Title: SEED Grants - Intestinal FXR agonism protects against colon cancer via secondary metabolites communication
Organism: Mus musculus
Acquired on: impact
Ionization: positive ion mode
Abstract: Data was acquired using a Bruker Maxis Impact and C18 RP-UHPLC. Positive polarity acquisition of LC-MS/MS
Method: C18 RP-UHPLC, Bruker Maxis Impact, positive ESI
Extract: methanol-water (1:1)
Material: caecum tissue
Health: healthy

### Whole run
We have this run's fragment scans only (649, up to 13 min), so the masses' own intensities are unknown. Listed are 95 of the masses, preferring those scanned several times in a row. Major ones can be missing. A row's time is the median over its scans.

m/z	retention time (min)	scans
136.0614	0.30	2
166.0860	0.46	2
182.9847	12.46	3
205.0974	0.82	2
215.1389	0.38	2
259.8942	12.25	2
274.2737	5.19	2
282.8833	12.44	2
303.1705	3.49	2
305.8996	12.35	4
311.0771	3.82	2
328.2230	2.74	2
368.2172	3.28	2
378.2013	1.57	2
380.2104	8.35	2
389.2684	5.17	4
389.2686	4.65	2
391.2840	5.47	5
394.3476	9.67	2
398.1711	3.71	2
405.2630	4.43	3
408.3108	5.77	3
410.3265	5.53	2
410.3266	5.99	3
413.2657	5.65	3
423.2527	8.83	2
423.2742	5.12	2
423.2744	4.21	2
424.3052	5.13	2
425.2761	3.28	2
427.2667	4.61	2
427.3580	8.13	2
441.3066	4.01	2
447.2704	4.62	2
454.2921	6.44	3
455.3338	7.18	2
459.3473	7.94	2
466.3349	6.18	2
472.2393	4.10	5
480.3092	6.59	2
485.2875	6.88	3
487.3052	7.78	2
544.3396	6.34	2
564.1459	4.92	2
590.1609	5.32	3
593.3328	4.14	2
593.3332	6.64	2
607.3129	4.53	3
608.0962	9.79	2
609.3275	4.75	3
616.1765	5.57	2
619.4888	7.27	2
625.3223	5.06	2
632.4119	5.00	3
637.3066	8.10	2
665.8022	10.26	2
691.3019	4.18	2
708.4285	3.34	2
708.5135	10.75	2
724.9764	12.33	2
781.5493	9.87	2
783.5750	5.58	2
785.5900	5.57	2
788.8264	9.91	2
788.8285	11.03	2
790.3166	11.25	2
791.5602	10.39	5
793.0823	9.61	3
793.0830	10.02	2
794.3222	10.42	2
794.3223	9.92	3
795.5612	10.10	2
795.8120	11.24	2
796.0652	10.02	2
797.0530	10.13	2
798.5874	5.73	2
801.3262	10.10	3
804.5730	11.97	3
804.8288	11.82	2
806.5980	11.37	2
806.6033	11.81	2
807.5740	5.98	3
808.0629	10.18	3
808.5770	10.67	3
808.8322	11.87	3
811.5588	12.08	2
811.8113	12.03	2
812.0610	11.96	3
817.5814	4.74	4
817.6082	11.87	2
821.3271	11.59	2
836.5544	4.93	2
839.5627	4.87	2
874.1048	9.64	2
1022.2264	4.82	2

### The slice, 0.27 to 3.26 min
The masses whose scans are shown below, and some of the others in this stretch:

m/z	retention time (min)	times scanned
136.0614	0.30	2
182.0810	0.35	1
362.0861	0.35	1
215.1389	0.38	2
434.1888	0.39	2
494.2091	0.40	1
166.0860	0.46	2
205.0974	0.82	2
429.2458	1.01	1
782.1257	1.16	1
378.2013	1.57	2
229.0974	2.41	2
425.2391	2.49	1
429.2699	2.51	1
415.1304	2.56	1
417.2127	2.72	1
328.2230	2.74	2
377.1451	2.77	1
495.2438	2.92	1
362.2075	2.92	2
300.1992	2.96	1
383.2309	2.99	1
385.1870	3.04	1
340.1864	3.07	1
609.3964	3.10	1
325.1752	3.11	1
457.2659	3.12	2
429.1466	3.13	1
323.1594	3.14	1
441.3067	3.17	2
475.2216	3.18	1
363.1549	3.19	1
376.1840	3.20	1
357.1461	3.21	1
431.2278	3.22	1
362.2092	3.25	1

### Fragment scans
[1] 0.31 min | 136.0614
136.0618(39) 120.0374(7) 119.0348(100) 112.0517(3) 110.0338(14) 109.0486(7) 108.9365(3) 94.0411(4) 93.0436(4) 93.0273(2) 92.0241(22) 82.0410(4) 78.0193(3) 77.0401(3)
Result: Putatively Adenine (C5H5N5, [M+H]+): Nc1ncnc2[nH]cnc12.
Assigned peaks:
m/z 136.0618 precursor
m/z 119.0348 C5H3N4+ loss of NH3
m/z 92.0241 C4H2N3+ loss of CH4N2

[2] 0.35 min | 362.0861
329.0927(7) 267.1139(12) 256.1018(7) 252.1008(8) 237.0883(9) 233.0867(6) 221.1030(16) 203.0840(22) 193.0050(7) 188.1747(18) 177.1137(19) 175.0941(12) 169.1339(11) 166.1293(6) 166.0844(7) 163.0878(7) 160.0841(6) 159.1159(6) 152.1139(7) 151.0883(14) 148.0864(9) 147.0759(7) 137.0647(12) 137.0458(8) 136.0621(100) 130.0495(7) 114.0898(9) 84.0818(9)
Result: Small ions: 159.1159 C12H15+, 148.0864 C8H10N3+, 147.0759 C5H11N2O3+, 137.0458 C5H5N4O+, 130.0495 C5H8NO3+. No formula scored well. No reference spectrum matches.

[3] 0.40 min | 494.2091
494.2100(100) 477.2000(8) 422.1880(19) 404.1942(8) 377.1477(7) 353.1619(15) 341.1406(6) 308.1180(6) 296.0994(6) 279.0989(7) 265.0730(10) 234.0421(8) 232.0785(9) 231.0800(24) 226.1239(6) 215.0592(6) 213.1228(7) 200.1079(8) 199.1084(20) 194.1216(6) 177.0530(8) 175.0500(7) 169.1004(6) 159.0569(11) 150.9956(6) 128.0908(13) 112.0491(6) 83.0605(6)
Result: Small ions: 169.1004 C13H13+, 83.0605 C4H7N2+. No formula scored well. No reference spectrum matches.

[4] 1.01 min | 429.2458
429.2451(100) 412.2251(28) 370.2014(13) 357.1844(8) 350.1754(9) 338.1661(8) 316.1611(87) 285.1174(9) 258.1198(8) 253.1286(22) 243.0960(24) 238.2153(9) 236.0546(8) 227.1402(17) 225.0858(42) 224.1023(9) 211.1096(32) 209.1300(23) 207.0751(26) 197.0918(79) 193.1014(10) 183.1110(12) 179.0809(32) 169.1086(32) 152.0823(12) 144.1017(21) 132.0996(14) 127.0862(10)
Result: Small ions: 144.1017 C7H14NO2+, 127.0862 C6H11N2O+. No formula scored well. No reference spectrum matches.

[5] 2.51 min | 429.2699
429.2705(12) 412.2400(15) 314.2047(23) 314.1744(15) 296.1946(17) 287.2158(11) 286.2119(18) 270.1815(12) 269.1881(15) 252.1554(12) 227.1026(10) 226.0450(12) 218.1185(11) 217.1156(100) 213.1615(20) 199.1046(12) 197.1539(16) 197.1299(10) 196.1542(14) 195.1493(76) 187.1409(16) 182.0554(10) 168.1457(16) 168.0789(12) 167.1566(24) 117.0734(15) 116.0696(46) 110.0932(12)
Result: Ion formula probably C20H37N4O6+.

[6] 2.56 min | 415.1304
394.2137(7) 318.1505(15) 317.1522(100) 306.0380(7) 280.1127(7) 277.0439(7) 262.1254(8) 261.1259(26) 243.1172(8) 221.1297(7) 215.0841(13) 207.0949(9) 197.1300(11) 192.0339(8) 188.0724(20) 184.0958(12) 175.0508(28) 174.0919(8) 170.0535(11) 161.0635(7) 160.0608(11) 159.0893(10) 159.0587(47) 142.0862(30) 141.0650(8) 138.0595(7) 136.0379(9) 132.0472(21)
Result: Tentatively CCC(=O)SCCNC(=O)CCNC(=O)C(O)C(C)(C)COP(=O)(O)O (C14H27N2O8PS, [M+H]+). This scan alone may not settle the call.
Assigned peaks:
m/z 317.1522 C14H25N2O4S+ loss of H3PO4
m/z 280.1127 C11H23NO3PS+ loss of C3H5NO5
m/z 261.1259 C11H21N2O3S+ loss of C3H7O5P
m/z 221.1297 C10H22O3P+ loss of C4H6N2O5S
m/z 215.0841 C9H15N2O2S+
m/z 207.0949 C11H15N2S+
m/z 197.1300 C8H22O3P+
m/z 184.0958 C9H14NO3+
m/z 175.0508 C7H12O3P+
m/z 174.0919 C11H12NO+
m/z 159.0587 C6H11N2OS+
m/z 142.0862 C7H12NO2+
m/z 141.0650 C6H9N2O2+
m/z 132.0472 C5H10NOS+
Candidates for C14H27N2O8PS [M+H]+, with the chance of each:
0.66 CCC(=O)SCCNC(=O)CCNC(=O)C(O)C(C)(C)COP(=O)(O)O
0.34 other

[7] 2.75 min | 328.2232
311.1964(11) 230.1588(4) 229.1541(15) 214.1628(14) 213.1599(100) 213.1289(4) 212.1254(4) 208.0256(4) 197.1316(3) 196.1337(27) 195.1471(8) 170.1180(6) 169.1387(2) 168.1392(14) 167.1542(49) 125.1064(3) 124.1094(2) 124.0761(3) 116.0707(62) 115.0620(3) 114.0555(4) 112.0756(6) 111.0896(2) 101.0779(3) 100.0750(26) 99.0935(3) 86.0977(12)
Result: C16H30N3O4+; most likely C16H29N3O4 as [M+H]+. No structure assigned.
Assigned peaks:
m/z 311.1964 C16H27N2O4+ loss of NH3
m/z 229.1541 C11H21N2O3+ loss of C5H9NO
m/z 213.1599 C11H21N2O2+ loss of C5H9NO2
m/z 196.1337 C11H18NO2+ loss of C5H12N2O2
m/z 170.1180 C9H16NO2+ loss of C7H14N2O2
m/z 167.1542 C10H19N2+ loss of C6H11NO4
m/z 116.0707 C5H10NO2+
m/z 112.0756 C6H10NO+
m/z 100.0750 C5H10NO+
Candidates for C16H29N3O4 [M+H]+, with the chance of each:
0.06 Val-Leu-Pro, CC(C)CC(NC(=O)C(N)C(C)C)C(=O)N1CCCC1C(=O)O
0.04 Val-Ile-Pro, CCC(C)C(NC(=O)C(N)C(C)C)C(=O)N1CCCC1C(=O)O
0.90 other

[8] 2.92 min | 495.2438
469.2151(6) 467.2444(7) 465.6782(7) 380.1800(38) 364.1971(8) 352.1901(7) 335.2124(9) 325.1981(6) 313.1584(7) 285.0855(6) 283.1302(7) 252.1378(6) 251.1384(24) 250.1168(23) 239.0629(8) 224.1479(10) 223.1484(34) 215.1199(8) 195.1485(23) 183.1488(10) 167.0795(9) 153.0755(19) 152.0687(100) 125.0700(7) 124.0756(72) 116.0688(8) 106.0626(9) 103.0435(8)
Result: Small ions: 153.0755 C5H13O5+, 124.0756 C7H10NO+. No formula scored well. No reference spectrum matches.

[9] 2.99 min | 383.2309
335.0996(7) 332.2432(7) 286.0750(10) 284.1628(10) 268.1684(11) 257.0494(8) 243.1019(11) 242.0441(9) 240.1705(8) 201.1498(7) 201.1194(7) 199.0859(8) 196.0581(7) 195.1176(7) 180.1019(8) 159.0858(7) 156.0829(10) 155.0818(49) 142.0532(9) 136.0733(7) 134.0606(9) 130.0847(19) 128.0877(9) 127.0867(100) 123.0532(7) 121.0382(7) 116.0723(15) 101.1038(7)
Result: Small ions: 127.0867 C6H11N2O+. No formula scored well. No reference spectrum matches.

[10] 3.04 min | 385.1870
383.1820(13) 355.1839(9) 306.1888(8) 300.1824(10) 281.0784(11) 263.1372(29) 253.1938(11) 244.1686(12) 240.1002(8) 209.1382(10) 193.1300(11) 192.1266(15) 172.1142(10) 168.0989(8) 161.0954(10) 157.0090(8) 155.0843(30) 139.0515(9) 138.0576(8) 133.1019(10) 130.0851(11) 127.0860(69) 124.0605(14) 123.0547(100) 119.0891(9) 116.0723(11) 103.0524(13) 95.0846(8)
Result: Precursor loses C2H8NO4P to 244.1686. Small ions: 127.0860 C6H11N2O+, 123.0547 C6H7N2O+. No formula scored well. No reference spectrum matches.

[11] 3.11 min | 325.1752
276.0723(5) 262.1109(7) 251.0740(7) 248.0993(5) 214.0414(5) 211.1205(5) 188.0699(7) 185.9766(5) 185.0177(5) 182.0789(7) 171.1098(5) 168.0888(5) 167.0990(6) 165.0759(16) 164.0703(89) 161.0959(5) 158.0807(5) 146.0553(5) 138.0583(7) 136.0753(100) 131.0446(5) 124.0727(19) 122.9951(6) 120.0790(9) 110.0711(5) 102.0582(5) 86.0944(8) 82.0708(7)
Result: C16H25N2O5+; most likely C16H24N2O5 as [M+H]+. No structure assigned. This scan alone may not settle the call.
Assigned peaks:
m/z 164.0703 C9H10NO2+ loss of C7H15NO3
m/z 161.0959 C11H13O+ loss of C5H12N2O4
m/z 158.0807 C7H12NO3+ loss of C9H13NO2
m/z 136.0753 C8H10NO+ loss of C8H15NO4
m/z 131.0446 C4H7N2O3+ loss of C12H18O2

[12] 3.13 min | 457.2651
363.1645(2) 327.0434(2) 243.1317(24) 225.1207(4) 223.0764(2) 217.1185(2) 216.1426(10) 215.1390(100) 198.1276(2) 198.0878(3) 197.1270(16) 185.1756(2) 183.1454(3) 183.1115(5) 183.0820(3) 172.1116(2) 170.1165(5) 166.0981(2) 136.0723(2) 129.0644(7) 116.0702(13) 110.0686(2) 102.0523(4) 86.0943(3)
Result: Composition C21H37N4O7+; not identified further. Class: Carboxylic acids and derivatives.
Assigned peaks:
m/z 215.1390 C10H19N2O3+
m/z 197.1270 C10H17N2O2+
m/z 183.1115 C9H15N2O2+
m/z 170.1165 C9H16NO2+
m/z 116.0702 C5H10NO2+

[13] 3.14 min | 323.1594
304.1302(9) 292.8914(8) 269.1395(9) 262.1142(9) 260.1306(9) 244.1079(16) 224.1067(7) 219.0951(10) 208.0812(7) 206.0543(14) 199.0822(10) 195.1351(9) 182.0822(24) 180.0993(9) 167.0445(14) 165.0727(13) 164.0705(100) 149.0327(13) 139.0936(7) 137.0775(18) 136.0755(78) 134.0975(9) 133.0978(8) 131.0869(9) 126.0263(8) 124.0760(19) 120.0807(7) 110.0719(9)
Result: Ion formula probably C16H23N2O5+.
Assigned peaks:
m/z 244.1079 C15H16O3+•
m/z 224.1067 C15H14NO+
m/z 167.0445 C7H7N2O3+ loss of C9H16O2
m/z 164.0705 C9H10NO2+ loss of C7H13NO3
m/z 136.0755 C8H10NO+ loss of C8H13NO4
m/z 124.0760 C7H10NO+ loss of C9H13NO4
m/z 120.0807 C8H10N+

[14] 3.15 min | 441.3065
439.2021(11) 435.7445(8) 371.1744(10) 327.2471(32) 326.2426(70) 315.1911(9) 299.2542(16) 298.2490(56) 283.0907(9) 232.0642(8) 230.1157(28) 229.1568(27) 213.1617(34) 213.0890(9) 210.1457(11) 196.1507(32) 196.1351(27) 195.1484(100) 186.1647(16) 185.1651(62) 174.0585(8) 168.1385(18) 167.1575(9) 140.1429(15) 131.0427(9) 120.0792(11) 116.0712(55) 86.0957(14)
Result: Ion formula probably C22H41N4O5+.
Assigned peaks:
m/z 326.2426 C17H32N3O3+ loss of C5H9NO2
m/z 315.1911 C15H27N2O5+ loss of C7H14N2
m/z 298.2490 C16H32N3O2+ loss of C6H9NO3
m/z 230.1157 C12H14N4O+•
m/z 229.1568 C14H19N3+•
m/z 195.1484 C11H19N2O+
m/z 185.1651 C10H21N2O+
m/z 168.1385 C10H18NO+
m/z 140.1429 C9H18N+
m/z 116.0712 C5H10NO2+
m/z 86.0957 C5H12N+

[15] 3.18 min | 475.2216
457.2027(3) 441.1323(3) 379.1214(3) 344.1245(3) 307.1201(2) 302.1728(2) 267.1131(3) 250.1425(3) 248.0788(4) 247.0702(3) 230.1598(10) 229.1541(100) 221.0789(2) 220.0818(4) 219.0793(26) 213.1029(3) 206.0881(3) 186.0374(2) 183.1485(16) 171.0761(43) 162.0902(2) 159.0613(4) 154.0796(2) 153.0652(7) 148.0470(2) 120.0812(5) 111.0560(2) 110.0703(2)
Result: C20H35N4O7S+; most likely C20H34N4O7S as [M+H]+. No structure assigned.
Assigned peaks:
m/z 229.1541 C11H21N2O3+
m/z 183.1485 C10H19N2O+
m/z 171.0761 C7H11N2O3+
m/z 153.0652 C7H9N2O2+
m/z 120.0812 C8H10N+
Candidates for C20H34N4O7S [M+H]+, with the chance of each:
0.12 CCC(C)C(NC(=O)C1CCCN1C(=O)C(CCSC)NC(=O)C(N)CC(=O)O)C(=O)O (in silico)
0.04 CSCCC(NC(=O)C(N)CC(=O)O)C(=O)N1CCCC1C(=O)NC(CC(C)C)C(=O)O (in silico)
0.84 other

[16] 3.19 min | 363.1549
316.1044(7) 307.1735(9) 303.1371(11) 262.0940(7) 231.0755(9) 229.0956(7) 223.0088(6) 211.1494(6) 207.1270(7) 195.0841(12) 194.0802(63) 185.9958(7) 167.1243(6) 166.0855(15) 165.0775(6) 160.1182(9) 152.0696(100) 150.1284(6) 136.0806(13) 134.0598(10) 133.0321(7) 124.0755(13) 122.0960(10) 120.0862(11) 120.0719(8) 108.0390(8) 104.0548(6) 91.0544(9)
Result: Ion formula probably C18H23N2O6+.
Assigned peaks:
m/z 231.0755 C12H11N2O3+ loss of C6H12O3
m/z 229.0956 C13H13N2O2+ loss of C5H10O4
m/z 194.0802 C10H12NO3+ loss of C8H11NO3
m/z 166.0855 C9H12NO2+ loss of C9H11NO4
m/z 152.0696 C8H10NO2+
m/z 134.0598 C8H8NO+
m/z 124.0755 C7H10NO+
m/z 122.0960 C8H12N+
m/z 91.0544 C7H7+
Candidates for C18H22N2O6 [M+H]+, with the chance of each:
0.05 CC(=O)OCc1cnc(C)c(O)c1COc1c(C)ncc(CO)c1CO (in silico)
0.03 CC(=O)OCc1c(CO)cnc(C)c1OCc1c(CO)cnc(C)c1O (in silico)
0.03 CC(=O)OCc1c(COc2c(C)ncc(CO)c2CO)cnc(C)c1O (in silico)
0.89 other

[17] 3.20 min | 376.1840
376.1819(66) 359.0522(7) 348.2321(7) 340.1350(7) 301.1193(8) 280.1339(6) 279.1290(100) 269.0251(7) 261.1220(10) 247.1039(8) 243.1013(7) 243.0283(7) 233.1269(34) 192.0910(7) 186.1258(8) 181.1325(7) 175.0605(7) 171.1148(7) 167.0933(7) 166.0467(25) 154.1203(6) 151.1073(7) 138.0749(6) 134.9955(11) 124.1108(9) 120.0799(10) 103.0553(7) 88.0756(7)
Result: Ion formula probably C17H27N3NaO5+. Another ion of the same compound would help confirm this.

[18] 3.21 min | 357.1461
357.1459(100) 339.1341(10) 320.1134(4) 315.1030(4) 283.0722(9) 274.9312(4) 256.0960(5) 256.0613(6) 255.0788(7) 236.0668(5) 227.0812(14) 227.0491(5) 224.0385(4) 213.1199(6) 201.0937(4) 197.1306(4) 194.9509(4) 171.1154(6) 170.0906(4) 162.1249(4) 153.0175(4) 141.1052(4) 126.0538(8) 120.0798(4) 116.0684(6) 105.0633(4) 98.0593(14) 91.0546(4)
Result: Precursor loses H2O to 339.1341. Small ions: 91.0546 C7H7+. No formula scored well. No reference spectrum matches.

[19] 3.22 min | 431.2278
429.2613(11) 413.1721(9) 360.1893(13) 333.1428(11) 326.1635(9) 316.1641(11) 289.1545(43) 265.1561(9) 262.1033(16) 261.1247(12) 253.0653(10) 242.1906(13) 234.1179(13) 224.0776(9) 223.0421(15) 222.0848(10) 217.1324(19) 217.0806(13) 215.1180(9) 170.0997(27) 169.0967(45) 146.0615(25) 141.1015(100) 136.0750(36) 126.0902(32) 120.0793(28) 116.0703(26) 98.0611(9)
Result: Ion formula probably C22H31N4O5+.
Assigned peaks:
m/z 333.1428 C17H21N2O5+ loss of C5H10N2
m/z 316.1641 C17H22N3O3+ loss of C5H9NO2
m/z 289.1545 C16H21N2O3+ loss of C6H10N2O2
m/z 242.1906 C17H24N+ loss of C5H7N3O5
m/z 217.1324 C13H17N2O+
m/z 217.0806 C8H13N2O5+
m/z 215.1180 C13H15N2O+
m/z 169.0967 C8H13N2O2+
m/z 141.1015 C7H13N2O+
m/z 136.0750 C8H10NO+
m/z 126.0902 C7H12NO+
m/z 116.0703 C5H10NO2+

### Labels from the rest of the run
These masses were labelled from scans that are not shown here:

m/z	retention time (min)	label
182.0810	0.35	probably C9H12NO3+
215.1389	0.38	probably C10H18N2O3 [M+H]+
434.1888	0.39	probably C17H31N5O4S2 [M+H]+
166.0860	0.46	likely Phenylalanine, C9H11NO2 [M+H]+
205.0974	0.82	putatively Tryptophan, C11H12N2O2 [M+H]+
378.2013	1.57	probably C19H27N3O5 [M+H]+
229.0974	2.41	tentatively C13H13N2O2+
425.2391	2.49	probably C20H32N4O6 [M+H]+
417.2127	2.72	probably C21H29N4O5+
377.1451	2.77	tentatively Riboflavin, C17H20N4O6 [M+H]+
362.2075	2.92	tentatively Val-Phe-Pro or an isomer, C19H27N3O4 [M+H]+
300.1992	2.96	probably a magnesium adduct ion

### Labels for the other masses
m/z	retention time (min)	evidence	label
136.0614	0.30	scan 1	putatively Adenine, C5H5N5 [M+H]+
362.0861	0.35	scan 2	unassigned
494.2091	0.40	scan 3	unassigned
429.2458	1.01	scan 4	unassigned
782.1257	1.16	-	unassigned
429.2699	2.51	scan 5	tentatively C20H37N4O6+
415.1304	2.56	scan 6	tentatively CCC(=O)SCCNC(=O)CCNC(=O)C(O)C(C)(C)COP(=O)(O)O, C14H27N2O8PS [M+H]+
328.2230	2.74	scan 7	probably C16H29N3O4 [M+H]+
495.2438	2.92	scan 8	unassigned
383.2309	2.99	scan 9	unassigned
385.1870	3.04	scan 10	unassigned
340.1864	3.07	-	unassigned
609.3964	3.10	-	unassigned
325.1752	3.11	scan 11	probably C16H24N2O5 [M+H]+
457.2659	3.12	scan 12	C21H37N4O7+
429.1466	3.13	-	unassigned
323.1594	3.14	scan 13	tentatively C16H23N2O5+
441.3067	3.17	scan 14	tentatively C22H41N4O5+
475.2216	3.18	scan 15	probably C20H34N4O7S [M+H]+
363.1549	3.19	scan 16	tentatively C18H23N2O6+
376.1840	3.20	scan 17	tentatively C17H27N3NaO5+
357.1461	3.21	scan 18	unassigned
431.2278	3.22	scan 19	tentatively C22H31N4O5+
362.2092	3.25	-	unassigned